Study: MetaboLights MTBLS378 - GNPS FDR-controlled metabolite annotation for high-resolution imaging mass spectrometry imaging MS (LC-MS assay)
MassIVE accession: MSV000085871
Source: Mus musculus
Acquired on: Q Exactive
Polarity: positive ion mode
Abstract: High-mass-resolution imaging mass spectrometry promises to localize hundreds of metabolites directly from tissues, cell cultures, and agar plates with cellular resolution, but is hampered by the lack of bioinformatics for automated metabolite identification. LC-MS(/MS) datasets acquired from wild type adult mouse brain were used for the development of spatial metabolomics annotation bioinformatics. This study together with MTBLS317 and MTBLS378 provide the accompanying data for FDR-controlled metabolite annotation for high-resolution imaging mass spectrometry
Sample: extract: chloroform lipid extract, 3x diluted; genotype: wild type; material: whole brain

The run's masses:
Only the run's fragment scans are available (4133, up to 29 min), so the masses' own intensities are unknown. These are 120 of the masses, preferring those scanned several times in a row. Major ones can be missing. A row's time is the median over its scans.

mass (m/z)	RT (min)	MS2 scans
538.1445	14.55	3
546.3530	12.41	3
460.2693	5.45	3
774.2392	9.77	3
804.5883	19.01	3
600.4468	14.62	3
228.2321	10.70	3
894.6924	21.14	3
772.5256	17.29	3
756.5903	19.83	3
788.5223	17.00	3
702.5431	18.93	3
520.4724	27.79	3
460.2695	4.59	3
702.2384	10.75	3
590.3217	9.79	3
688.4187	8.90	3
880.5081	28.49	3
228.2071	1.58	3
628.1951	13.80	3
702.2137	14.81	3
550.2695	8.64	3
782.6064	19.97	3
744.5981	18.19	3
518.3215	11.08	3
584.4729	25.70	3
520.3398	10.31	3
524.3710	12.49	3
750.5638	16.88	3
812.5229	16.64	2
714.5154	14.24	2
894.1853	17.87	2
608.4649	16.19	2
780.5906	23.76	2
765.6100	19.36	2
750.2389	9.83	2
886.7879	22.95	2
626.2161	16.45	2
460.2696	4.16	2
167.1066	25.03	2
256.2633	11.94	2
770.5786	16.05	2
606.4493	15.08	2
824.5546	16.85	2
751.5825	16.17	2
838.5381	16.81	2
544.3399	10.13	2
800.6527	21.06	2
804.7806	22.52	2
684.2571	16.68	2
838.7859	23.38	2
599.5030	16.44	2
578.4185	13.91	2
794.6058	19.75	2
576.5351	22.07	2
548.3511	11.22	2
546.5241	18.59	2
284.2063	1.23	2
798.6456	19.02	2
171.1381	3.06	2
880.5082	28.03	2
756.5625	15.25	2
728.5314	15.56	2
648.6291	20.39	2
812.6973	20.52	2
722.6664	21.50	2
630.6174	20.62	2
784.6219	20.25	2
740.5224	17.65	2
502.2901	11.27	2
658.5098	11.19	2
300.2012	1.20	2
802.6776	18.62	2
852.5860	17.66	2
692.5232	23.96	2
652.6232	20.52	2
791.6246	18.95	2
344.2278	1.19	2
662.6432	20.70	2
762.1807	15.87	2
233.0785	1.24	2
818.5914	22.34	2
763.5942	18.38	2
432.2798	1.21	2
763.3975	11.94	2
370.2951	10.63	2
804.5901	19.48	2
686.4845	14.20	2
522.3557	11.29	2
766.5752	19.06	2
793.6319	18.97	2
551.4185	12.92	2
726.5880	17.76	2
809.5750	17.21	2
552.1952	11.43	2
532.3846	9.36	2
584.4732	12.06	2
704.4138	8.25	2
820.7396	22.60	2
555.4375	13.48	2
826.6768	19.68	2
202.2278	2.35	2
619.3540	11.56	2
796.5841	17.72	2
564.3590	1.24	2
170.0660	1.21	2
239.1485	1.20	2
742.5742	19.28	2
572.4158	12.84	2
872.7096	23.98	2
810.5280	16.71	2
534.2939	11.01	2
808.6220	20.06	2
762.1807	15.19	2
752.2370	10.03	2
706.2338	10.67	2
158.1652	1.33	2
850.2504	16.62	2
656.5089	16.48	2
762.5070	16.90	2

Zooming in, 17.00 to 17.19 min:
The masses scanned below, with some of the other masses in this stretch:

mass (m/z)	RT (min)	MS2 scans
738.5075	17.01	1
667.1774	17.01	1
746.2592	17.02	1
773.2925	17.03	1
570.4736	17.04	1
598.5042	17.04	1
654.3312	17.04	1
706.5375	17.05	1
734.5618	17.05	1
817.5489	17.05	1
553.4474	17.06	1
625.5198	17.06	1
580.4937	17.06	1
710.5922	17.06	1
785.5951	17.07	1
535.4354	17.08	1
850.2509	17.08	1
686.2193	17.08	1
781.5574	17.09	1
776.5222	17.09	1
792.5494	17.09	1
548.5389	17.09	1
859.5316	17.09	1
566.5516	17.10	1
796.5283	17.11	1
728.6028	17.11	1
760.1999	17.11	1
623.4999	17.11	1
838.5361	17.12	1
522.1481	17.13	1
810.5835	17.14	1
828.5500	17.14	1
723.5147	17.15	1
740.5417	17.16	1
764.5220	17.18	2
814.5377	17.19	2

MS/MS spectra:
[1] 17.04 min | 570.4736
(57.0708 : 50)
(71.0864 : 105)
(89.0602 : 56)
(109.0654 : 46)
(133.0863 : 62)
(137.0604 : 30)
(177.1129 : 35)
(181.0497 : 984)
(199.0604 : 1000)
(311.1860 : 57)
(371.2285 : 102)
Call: Likely formula C33H60O6 ([M+NH4]+, ion C33H64NO6+). (p = 0.88).
Peaks:
- 57.0708 C4H9+
- 71.0864 C5H11+
- 109.0654 C7H9O+
- 181.0497 C9H9O4+
- 199.0604 C9H11O5+
- 311.1860 C17H27O5+
Possible structures for C33H60O6 [M+NH4]+ (probability):
- tris(2-ethylhexyl) cyclohexane-1,2,4-tricarboxylate, CCCCC(CC)COC(=O)C1CCC(C(=O)OCC(CC)CCCC)C(C(=O)OCC(CC)CCCC)C1: 0.19
- tris(2-ethylhexyl) cyclohexane-1,2,3-tricarboxylate, CCCCC(CC)COC(=O)C1CCCC(C(=O)OCC(CC)CCCC)C1C(=O)OCC(CC)CCCC: 0.05
- tris(2-ethylhexyl) cyclohexane-1,3,5-tricarboxylate, CCCCC(CC)COC(=O)C1CC(C(=O)OCC(CC)CCCC)CC(C(=O)OCC(CC)CCCC)C1: 0.05
- tris(6-methylheptyl) cyclohexane-1,2,4-tricarboxylate, CC(C)CCCCCOC(=O)C1CCC(C(=O)OCCCCCC(C)C)C(C(=O)OCCCCCC(C)C)C1: 0.04
- trioctyl cyclohexane-1,2,4-tricarboxylate, CCCCCCCCOC(=O)C1CCC(C(=O)OCCCCCCCC)C(C(=O)OCCCCCCCC)C1: 0.04
- other: 0.63

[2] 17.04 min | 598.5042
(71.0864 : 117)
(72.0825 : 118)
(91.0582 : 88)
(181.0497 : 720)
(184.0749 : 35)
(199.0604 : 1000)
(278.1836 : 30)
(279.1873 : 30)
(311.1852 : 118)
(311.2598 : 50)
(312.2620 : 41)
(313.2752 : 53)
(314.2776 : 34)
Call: Best ion formula, uncertain: C35H68NO6+. (p = 0.67).
Peaks:
- 71.0864 C5H11+
- 181.0497 C9H9O4+
- 199.0604 C9H11O5+
- 311.1852 C17H27O5+
- 313.2752 C19H37O3+

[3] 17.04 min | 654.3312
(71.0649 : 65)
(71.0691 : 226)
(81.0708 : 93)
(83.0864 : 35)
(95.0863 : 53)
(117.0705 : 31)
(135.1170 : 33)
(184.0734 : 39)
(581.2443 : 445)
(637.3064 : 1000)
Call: Likely formula C33H50O8P2 ([M+NH4]+, ion C33H54NO8P2+). This scan alone may not settle the call. (p = 0.73).
Peaks:
- 81.0708 C6H9+
- 95.0863 C7H11+
- 581.2443 C29H43O8P2+
- 637.3064 C33H51O8P2+
Possible structures for C33H50O8P2 [M+NH4]+ (probability):
- CC(C)(C)c1ccc(OP2(=O)OCC3(CO2)COP(=O)(Oc2ccc(C(C)(C)C)cc2C(C)(C)C)OC3)c(C(C)(C)C)c1: 0.32
- CC(C)(C)c1cccc(C(C)(C)C)c1OP1(=O)OCC2(CO1)COP(=O)(Oc1c(C(C)(C)C)cccc1C(C)(C)C)OC2 (in silico): 0.04
- other: 0.64

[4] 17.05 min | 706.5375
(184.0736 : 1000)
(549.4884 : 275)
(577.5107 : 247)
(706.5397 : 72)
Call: Level 3: PC 30:0 | C38H76NO8P | [M+H]+. Only the total of carbons and double bonds is known.
Peaks:
- 549.4884 C35H65O4+
- 706.5397 C38H77NO8P+ (precursor)

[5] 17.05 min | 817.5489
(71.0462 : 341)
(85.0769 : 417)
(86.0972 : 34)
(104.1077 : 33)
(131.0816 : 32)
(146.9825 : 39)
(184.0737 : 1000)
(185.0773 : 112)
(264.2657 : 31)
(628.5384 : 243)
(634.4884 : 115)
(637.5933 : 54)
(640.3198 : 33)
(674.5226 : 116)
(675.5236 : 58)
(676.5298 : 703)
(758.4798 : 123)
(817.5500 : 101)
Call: The ion is C46H78N2O8P+. Another ion of the same compound would help confirm this. (p = 0.93).
Peaks:
- 85.0769 C4H9N2+
- 637.5933 C44H77O2+
- 676.5298 C44H70NO4+
- 817.5500 C46H78N2O8P+ (precursor)

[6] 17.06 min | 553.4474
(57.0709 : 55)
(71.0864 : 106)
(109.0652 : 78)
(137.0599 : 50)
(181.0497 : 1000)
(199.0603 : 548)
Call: Comes out with scan 1, and the two masses fit one molecule, C33H60O6, as [M+NH4]+ there and [M+H]+ here. The ion is then C33H61O6+.
Peaks:
- 57.0709 C4H9+
- 71.0864 C5H11+
- 109.0652 C7H9O+
- 137.0599 C8H9O2+
- 181.0497 C9H9O4+
- 199.0603 C9H11O5+

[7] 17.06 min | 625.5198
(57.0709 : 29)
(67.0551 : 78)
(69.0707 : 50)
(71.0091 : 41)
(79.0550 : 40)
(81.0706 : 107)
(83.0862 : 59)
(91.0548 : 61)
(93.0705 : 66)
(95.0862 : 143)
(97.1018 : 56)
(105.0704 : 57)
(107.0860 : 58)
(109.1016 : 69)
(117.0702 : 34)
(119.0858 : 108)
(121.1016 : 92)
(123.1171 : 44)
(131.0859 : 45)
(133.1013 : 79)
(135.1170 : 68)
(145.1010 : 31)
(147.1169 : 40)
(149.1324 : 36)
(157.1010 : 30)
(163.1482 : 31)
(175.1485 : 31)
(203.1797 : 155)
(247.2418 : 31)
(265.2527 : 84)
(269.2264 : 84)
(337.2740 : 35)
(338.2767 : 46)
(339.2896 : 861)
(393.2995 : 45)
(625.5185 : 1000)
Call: The ion is C41H69O4+. (p = 0.98). Likely class: Glycerolipids.
Peaks:
- 67.0551 C5H7+
- 69.0707 C5H9+
- 79.0550 C6H7+
- 81.0706 C6H9+
- 83.0862 C6H11+
- 91.0548 C7H7+
- 93.0705 C7H9+
- 95.0862 C7H11+
- 97.1018 C7H13+
- 105.0704 C8H9+
- 107.0860 C8H11+
- 109.1016 C8H13+
- 119.0858 C9H11+
- 121.1016 C9H13+
- 123.1171 C9H15+
- 131.0859 C10H11+
- 133.1013 C10H13+
- 135.1170 C10H15+
- 147.1169 C11H15+
- 149.1324 C11H17+
- 203.1797 C15H23+
- 265.2527 C18H33O+
- 269.2264 C20H29+
- 337.2740 C21H37O3+
- 339.2896 C21H39O3+
- 393.2995 C24H41O4+
- 625.5185 C41H69O4+ (precursor)

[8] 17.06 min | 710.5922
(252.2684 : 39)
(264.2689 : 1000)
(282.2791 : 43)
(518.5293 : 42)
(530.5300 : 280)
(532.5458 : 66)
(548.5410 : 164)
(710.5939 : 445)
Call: The ion is C42H80NO7+. (p = 1.00). Likely class: Sphingolipids.
Peaks:
- 264.2689 C18H34N+
- 282.2791 C18H36NO+
- 518.5293 C35H68NO+
- 530.5300 C36H68NO+
- 532.5458 C36H70NO+
- 548.5410 C36H70NO2+
- 710.5939 C42H80NO7+ (precursor)

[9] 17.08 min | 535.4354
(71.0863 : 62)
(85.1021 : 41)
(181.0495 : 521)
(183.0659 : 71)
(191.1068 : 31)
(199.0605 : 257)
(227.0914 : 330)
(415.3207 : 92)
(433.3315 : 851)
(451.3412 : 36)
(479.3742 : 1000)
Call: Likely formula C33H58O5 ([M+H]+, ion C33H59O5+). (p = 0.95). Likely class: Benzene and substituted derivatives.
Peaks:
- 71.0863 C5H11+
- 85.1021 C6H13+
- 181.0495 C9H9O4+
- 183.0659 C9H11O4+
- 199.0605 C9H11O5+
- 227.0914 C11H15O5+
- 433.3315 C27H45O4+
- 479.3742 C29H51O5+

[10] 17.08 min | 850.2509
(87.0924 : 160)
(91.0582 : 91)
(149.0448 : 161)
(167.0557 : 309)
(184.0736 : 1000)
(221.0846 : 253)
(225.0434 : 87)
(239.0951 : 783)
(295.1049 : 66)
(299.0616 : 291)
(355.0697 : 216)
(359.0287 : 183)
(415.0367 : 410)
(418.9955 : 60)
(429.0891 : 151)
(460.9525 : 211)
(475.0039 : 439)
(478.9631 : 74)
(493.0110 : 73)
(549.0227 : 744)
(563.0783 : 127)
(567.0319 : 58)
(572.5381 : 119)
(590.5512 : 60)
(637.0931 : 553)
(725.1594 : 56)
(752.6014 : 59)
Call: Small ions: 149.0448 C5H9O5+, 87.0924 C4H11N2+.

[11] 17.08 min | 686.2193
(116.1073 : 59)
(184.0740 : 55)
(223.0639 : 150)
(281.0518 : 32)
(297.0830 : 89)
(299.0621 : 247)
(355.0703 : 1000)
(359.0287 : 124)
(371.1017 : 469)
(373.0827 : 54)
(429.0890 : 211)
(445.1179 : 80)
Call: Likely siloxane background ion. (p = 0.95)

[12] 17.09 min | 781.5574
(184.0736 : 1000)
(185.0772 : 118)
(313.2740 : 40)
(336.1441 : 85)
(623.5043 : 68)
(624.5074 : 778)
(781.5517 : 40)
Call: Best ion formula, uncertain: C44H79NO8P+. What was isolated is the M+1 isotope of that ion. (p = 0.68)

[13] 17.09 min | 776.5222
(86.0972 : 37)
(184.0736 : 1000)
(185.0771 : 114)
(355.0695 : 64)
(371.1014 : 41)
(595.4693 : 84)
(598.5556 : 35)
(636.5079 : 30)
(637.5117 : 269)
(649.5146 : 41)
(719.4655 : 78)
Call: Likely formula C44H74NO8P ([M+H]+, ion C44H75NO8P+). (p = 0.90).
Peaks:
- 595.4693 C32H68O7P+
- 719.4655 C41H68O8P+

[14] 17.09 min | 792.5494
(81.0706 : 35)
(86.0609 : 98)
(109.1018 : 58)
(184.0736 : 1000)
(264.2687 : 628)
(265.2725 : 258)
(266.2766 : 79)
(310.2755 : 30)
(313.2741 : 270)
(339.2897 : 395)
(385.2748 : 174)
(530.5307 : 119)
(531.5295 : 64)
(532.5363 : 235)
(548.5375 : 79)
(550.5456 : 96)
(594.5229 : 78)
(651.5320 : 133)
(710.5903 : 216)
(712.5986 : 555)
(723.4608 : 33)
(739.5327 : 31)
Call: Precursor loses C2H8NO4P to 651.5320. Small ions: 109.1018 C8H13+.

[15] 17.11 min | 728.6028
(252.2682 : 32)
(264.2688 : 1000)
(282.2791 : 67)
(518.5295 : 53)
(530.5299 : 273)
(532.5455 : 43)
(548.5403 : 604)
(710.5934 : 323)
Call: [M+H]+ of HexCer 18:1;O2/18:0, C42H81NO8 (rule-based lipid annotation). Double-bond positions are not determined.
Peaks:
- 264.2688 C18H34N+
- 282.2791 C18H36NO+
- 518.5295 C35H68NO+
- 530.5299 C36H68NO+
- 532.5455 C36H70NO+
- 548.5403 C36H70NO2+
- 710.5934 C42H80NO7+

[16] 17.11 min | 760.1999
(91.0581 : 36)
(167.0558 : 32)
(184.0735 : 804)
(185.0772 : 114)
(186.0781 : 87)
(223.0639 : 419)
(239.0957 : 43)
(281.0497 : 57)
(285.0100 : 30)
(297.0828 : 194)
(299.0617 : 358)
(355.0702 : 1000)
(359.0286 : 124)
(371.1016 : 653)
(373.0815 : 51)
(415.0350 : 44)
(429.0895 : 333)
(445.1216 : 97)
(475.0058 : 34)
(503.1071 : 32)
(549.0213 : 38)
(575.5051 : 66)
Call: Likely siloxane background ion. This scan alone may not settle the call. (p = 0.93)

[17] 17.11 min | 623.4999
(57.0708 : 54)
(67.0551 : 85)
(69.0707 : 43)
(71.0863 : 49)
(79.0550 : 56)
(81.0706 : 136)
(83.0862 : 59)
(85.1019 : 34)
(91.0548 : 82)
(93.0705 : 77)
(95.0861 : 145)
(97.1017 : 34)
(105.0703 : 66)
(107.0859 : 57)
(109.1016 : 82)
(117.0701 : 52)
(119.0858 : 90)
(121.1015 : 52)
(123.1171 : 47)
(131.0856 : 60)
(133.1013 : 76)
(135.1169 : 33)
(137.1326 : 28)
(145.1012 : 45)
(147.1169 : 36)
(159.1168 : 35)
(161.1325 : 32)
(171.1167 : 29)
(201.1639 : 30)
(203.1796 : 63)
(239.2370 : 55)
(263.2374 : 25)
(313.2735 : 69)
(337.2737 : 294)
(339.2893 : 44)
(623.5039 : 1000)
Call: Best ion formula, uncertain: C41H67O4+.
Peaks:
- 57.0708 C4H9+
- 67.0551 C5H7+
- 69.0707 C5H9+
- 71.0863 C5H11+
- 79.0550 C6H7+
- 81.0706 C6H9+
- 83.0862 C6H11+
- 85.1019 C6H13+
- 91.0548 C7H7+
- 93.0705 C7H9+
- 95.0861 C7H11+
- 97.1017 C7H13+
- 105.0703 C8H9+
- 107.0859 C8H11+
- 109.1016 C8H13+
- 117.0701 C9H9+
- 119.0858 C9H11+
- 121.1015 C9H13+
- 123.1171 C9H15+
- 131.0856 C10H11+
- 133.1013 C10H13+
- 135.1169 C10H15+
- 137.1326 C10H17+
- 145.1012 C11H13+
- 147.1169 C11H15+
- 159.1168 C12H15+
- 161.1325 C12H17+
- 171.1167 C13H15+
- 201.1639 C15H21+
- 203.1796 C15H23+
- 239.2370 C16H31O+
- 263.2374 C18H31O+
- 313.2735 C19H37O3+
- 337.2737 C21H37O3+
- 339.2893 C21H39O3+
- 623.5039 C41H67O4+ (precursor)

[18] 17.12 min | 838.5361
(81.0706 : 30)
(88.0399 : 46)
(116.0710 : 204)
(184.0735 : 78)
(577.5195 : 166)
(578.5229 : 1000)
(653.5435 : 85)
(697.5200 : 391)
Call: Best ion formula, uncertain: C49H77NO8P+.

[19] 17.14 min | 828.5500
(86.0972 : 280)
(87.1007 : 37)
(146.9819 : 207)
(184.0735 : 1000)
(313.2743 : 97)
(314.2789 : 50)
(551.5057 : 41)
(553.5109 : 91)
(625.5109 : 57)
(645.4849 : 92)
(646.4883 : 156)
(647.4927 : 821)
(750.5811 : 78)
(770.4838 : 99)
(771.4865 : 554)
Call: Best ion formula, uncertain: C46H80NNaO8P+. (p = 0.65).
Peaks:
- 86.0972 C5H12N+
- 146.9819 C2H5NaO4P+
- 313.2743 C19H37O3+
- 551.5057 C35H67O4+

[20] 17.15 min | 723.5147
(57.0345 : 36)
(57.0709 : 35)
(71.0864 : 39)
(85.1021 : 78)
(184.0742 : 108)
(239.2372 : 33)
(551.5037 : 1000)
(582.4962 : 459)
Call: The ion is C38H76O10P+. (p = 0.91). Likely class: Glycerophospholipids. This scan alone may not settle the call.
Peaks:
- 85.1021 C6H13+
- 551.5037 C35H67O4+

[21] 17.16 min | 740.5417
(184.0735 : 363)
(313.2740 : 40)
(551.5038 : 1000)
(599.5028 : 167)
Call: [M+NH4]+ of PG 32:0, C38H75O10P (rule-based lipid annotation).
Peaks:
- 313.2740 C19H37O3+
- 551.5038 C35H67O4+

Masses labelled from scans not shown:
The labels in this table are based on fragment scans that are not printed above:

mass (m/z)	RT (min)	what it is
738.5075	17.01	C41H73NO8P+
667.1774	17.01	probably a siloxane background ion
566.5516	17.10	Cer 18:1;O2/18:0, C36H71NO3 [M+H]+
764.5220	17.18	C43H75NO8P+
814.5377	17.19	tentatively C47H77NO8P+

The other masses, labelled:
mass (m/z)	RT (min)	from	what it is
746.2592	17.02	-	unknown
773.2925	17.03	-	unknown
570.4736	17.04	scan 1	probably C33H60O6 [M+NH4]+
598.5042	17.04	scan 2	tentatively C35H68NO6+
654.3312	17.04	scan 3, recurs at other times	probably C33H50O8P2 [M+NH4]+ (perhaps background, or a peak's tail)
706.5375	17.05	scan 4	PC 30:0, C38H76NO8P [M+H]+
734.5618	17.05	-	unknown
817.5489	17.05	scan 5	probably C46H78N2O8P+
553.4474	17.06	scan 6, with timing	probably [M+H]+ of the molecule that gives 570.4736 (C33H60O6)
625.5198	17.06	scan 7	C41H69O4+
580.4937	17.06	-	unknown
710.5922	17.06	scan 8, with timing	probably [M+H-H2O]+ of the molecule that gives 728.6028 (HexCer 18:1;O2/18:0)
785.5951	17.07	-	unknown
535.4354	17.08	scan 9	probably C33H58O5 [M+H]+
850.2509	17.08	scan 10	unknown
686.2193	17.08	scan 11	probably a siloxane background ion
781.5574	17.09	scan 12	perhaps an isotope peak of C44H79NO8P+
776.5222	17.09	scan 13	probably C44H74NO8P [M+H]+
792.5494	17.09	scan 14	unknown
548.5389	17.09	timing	probably [M+H-H2O]+ of the molecule that gives 566.5516 (Cer 18:1;O2/18:0)
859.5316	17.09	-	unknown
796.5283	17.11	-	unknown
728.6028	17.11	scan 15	HexCer 18:1;O2/18:0, C42H81NO8 [M+H]+
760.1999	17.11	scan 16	probably a siloxane background ion
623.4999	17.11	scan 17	tentatively C41H67O4+
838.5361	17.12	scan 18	tentatively C49H77NO8P+
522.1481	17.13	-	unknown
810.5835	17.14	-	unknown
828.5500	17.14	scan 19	tentatively C46H80NNaO8P+
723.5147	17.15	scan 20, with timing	probably [M+H]+ of the molecule that gives 740.5417 (PG 32:0 or its isomer BMP)
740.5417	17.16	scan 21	PG 32:0 or its isomer BMP, C38H75O10P [M+NH4]+

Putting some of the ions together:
- At 17.04 min, 2 masses probably come from one molecule, C33H60O6: 570.4736 [M+NH4]+ and 553.4474 [M+H]+.
- At 17.10 min, 2 masses probably come from one molecule, Cer 18:1;O2/18:0 (C36H71NO3): 566.5516 [M+H]+ and 548.5389 [M+H-H2O]+.
- At 17.11 min, 2 masses probably come from one molecule, HexCer 18:1;O2/18:0 (C42H81NO8): 728.6028 [M+H]+ and 710.5922 [M+H-H2O]+.
- At 17.16 min, 2 masses probably come from one molecule, PG 32:0 or its isomer BMP (C38H75O10P): 740.5417 [M+NH4]+ and 723.5147 [M+H]+.